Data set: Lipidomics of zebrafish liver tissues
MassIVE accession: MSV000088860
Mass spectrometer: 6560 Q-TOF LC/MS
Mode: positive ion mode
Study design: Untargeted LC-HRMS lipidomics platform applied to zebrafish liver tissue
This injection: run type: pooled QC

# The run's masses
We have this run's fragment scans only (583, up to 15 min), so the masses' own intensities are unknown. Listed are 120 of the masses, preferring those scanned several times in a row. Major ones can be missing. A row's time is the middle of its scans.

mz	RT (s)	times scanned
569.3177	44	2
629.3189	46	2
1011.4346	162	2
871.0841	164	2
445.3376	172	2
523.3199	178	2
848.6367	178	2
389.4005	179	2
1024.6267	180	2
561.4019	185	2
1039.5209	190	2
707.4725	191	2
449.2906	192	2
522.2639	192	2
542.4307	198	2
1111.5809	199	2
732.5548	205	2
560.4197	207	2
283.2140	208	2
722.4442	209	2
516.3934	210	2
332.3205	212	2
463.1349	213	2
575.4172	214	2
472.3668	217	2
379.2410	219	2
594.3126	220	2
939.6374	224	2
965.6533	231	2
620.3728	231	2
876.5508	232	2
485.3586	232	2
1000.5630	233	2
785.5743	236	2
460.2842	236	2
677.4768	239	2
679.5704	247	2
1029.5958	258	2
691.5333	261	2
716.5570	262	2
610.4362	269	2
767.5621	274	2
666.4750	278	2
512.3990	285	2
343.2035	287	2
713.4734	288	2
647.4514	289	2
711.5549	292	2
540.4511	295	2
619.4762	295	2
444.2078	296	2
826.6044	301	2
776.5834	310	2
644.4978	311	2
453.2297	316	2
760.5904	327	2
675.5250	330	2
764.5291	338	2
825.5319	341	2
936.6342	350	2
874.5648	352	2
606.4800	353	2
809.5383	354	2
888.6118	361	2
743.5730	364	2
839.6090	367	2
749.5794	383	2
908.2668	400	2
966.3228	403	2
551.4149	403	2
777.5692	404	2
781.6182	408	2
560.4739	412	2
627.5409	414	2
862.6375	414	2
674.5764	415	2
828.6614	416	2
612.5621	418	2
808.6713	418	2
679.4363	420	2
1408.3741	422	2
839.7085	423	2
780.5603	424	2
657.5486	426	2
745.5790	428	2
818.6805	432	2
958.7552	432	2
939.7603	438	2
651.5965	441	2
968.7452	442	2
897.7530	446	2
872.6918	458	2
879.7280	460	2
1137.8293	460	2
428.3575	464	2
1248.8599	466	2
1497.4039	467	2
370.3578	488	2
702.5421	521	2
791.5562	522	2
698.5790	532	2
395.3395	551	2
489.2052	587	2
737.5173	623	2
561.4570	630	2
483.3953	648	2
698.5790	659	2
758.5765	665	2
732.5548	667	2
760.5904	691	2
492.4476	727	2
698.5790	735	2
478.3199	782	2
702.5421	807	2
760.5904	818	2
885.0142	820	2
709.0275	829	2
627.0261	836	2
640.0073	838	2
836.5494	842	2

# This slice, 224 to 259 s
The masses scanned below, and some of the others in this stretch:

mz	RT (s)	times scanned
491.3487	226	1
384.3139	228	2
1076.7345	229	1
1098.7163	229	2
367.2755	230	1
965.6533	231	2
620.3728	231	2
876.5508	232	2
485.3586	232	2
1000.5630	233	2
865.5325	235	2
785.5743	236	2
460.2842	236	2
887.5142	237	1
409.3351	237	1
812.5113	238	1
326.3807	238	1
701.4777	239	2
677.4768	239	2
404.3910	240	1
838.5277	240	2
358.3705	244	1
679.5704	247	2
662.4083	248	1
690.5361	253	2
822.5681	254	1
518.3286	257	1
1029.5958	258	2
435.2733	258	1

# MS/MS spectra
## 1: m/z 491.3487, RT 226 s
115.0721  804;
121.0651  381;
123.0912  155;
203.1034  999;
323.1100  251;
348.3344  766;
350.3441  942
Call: Small ions: 123.0912 C7H11N2+, 121.0651 C8H9O+. No formula scored well. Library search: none.

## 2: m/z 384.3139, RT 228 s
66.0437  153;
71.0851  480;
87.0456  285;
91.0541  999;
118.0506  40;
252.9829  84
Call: Ion formula probably C22H42NO4+. A better scan would help confirm this. Estimated probability 0.79.
Chance of each structure for C22H38O4 [M+NH4]+:
  C=C(C)C(=O)OCCCCCCCCCCCCCCOC(=O)C(=C)C 11%
  CCC(C)(C)C(=O)OCC(=O)OC(C)(C1CCCCC1)C1CCCCC1 3%
  something else 86%
Fragment ions:
  118.0506 C4H8NO3+
  91.0541 C7H7+
  71.0851 C5H11+

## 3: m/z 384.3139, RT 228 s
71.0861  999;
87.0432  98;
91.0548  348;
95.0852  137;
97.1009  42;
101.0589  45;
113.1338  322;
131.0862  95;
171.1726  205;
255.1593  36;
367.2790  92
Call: Ion formula probably C22H42NO4+. Estimated probability 0.81.
Chance of each structure for C22H38O4 [M+NH4]+:
  C=C(C)C(=O)OCCCCCCCCCCCCCCOC(=O)C(=C)C 16%
  CCC(C)(C)C(=O)OCC(=O)OC(C)(C1CCCCC1)C1CCCCC1 5%
  something else 79%
Fragment ions:
  131.0862 C10H11+
  101.0589 C5H9O2+
  97.1009 C7H13+
  95.0852 C7H11+
  91.0548 C7H7+
  87.0432 C4H7O2+
  71.0861 C5H11+

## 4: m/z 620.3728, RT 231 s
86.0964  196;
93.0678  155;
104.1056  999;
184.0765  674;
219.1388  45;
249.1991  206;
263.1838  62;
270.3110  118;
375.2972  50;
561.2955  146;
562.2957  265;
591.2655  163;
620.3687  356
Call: Ion formula probably C32H56NNaO7P+. A better scan would help confirm this.

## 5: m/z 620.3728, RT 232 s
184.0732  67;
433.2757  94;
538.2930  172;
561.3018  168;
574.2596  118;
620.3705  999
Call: Ion formula probably C32H56NNaO7P+.

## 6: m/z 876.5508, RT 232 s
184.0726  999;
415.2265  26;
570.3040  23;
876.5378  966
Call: Ion formula probably C48H79NO11P+. A better scan would help confirm this. Estimated probability 0.67.
Chance of each structure for C48H78NO11P [M+H]+:
  CCC=CCC(O)C=CC=CC=CC(O)CC=CCC=CCCC(=O)OCC(COP(=O)([O-])OCC[N+](C)(C)C)OC(=O)CCCCCCCCc1oc(CCC)c(C)c1C 13%
  CCC=CCC(O)C=CC=CCC=CC=CC(O)C=CCCCC(=O)OC(COC(=O)CCCCCCCCc1oc(CCC)c(C)c1C)COP(=O)([O-])OCC[N+](C)(C)C 6%
  CCC=CCC(O)C=CC=CCC=CC=CC(O)C=CCCCC(=O)OCC(COP(=O)([O-])OCC[N+](C)(C)C)OC(=O)CCCCCCCCc1oc(CCC)c(C)c1C 3%
  something else 78%
Fragment ions:
  876.5378 C48H79NO11P+ (precursor)
  184.0726 C5H15NO4P+

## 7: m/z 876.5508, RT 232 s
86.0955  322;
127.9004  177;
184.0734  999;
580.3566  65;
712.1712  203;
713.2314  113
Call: Ion formula probably C48H79NO11P+. A better scan would help confirm this. Estimated probability 0.71.
Chance of each structure for C48H78NO11P [M+H]+:
  CCC=CCC(O)C=CC=CC=CC(O)CC=CCC=CCCC(=O)OCC(COP(=O)([O-])OCC[N+](C)(C)C)OC(=O)CCCCCCCCc1oc(CCC)c(C)c1C 13%
  CCC=CCC(O)C=CC=CCC=CC=CC(O)C=CCCCC(=O)OC(COC(=O)CCCCCCCCc1oc(CCC)c(C)c1C)COP(=O)([O-])OCC[N+](C)(C)C 6%
  CCC=CCC(O)C=CC=CCC=CC=CC(O)C=CCCCC(=O)OCC(COP(=O)([O-])OCC[N+](C)(C)C)OC(=O)CCCCCCCCc1oc(CCC)c(C)c1C 3%
  something else 78%
Fragment ions:
  184.0734 C5H15NO4P+
  86.0955 C5H12N+

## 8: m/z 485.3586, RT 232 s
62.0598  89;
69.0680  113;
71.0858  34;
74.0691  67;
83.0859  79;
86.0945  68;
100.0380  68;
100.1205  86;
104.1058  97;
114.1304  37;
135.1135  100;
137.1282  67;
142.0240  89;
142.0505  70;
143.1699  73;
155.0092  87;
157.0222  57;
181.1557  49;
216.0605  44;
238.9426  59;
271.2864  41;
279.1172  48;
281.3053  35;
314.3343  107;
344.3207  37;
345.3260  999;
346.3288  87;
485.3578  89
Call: Small ions: 142.0505 C6H8NO3+, 104.1058 C5H14NO+, 83.0859 C6H11+, 62.0598 C2H8NO+. No formula scored well. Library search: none.

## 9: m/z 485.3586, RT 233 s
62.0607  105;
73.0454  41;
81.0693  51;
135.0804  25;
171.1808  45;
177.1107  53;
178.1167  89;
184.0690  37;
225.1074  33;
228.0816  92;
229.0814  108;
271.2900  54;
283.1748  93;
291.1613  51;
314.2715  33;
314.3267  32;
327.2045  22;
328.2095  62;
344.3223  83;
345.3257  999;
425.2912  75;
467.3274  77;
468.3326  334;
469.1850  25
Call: Small ions: 81.0693 C6H9+, 62.0607 C2H8NO+. No formula scored well. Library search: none.

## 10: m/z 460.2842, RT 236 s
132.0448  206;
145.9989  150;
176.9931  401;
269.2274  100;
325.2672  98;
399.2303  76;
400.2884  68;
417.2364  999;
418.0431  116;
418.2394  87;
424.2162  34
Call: Tentatively the lipid LPE O-16:1 (C21H44NO6P, [M+Na]+). Estimated probability 0.52.
Fragment ions:
  417.2364 C19H39NaO6P+ (loss of C2H5N)
  269.2274 C20H29+
  176.9931 C3H7NaO5P+
  145.9989 C4H5NO3P+
  132.0448 C8H6NO+

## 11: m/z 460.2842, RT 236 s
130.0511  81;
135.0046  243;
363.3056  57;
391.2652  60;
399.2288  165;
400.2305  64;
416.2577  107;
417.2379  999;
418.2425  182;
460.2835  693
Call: Tentative formulas, best first: C21H44NNaO6P+, score 0.27. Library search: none.

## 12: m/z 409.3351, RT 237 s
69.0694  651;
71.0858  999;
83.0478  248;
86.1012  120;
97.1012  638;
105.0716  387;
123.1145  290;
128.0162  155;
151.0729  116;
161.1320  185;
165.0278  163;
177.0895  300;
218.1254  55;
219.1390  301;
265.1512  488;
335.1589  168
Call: Ion formula probably C25H45O4+. Estimated probability 0.72.
Chance of each structure for C25H44O4 [M+H]+:
  4,5,6-trihydroxy-6-[(Z)-nonadec-10-enyl]cyclohex-2-en-1-one, CCCCCCCCC=CCCCCCCCCCC1(O)C(=O)C=CC(O)C1O 10%
  CCC(COC(=O)C1CCC(C)CC1)CC(CC)COC(=O)C1CCC(C)CC1 3%
  something else 87%
Fragment ions:
  219.1390 C14H19O2+
  161.1320 C12H17+
  97.1012 C7H13+
  71.0858 C5H11+
  69.0694 C5H9+

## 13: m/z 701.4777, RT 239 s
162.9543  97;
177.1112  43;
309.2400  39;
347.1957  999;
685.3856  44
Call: Tentative formulas, best first: C36H71NaO9P+, score 0.17. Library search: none.

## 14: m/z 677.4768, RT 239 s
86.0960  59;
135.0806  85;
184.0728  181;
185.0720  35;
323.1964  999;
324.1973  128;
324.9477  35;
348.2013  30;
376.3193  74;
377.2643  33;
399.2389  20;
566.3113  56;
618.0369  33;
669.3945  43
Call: Small ions: 135.0806 C9H11O+, 86.0960 C5H12N+. No formula scored well. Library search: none.

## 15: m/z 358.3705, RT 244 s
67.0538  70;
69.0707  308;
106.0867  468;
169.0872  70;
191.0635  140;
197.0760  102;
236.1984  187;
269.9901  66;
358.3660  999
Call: Ion formula probably C22H48NO2+. Estimated probability 0.66.
Fragment ions:
  358.3660 C22H48NO2+ (precursor)
  106.0867 C4H12NO2+
  69.0707 C5H9+
  67.0538 C5H7+

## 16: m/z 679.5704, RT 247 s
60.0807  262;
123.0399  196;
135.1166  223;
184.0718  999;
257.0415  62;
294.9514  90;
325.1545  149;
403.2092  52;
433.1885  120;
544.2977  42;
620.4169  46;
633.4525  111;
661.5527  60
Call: Small ions: 135.1166 C10H15+, 60.0807 C3H10N+. No formula scored well. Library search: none.

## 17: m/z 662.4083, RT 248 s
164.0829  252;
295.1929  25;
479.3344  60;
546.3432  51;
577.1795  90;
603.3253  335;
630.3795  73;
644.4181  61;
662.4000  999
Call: Tentative formulas, best first: C33H61NO10P+, score 0.11. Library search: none.

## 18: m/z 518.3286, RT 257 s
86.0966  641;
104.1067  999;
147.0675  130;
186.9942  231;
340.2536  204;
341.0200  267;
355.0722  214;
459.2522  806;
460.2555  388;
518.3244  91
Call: Likely the lipid LPC 16:0 (C24H50NO7P, [M+Na]+). Estimated probability 0.71.
Fragment ions:
  518.3244 C24H50NNaO7P+ (precursor)
  147.0675 C9H9NO+•
  104.1067 C5H14NO+
  86.0966 C5H12N+

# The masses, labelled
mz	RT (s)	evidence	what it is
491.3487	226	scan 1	unknown
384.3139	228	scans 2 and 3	tentatively C22H42NO4+
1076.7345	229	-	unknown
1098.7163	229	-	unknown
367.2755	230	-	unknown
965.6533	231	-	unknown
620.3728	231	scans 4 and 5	tentatively C32H56NNaO7P+
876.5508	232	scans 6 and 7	tentatively C48H79NO11P+
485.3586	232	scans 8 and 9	unknown
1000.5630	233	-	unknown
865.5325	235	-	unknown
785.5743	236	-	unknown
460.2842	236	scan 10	tentatively LPE O-16:1, C21H44NO6P [M+Na]+
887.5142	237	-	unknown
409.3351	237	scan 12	tentatively C25H45O4+
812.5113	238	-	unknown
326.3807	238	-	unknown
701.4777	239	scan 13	unknown
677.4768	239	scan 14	unknown
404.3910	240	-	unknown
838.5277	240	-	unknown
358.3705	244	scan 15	tentatively C22H48NO2+
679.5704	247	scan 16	unknown
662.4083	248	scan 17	unknown
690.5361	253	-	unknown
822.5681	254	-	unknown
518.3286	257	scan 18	likely LPC 16:0, C24H50NO7P [M+Na]+
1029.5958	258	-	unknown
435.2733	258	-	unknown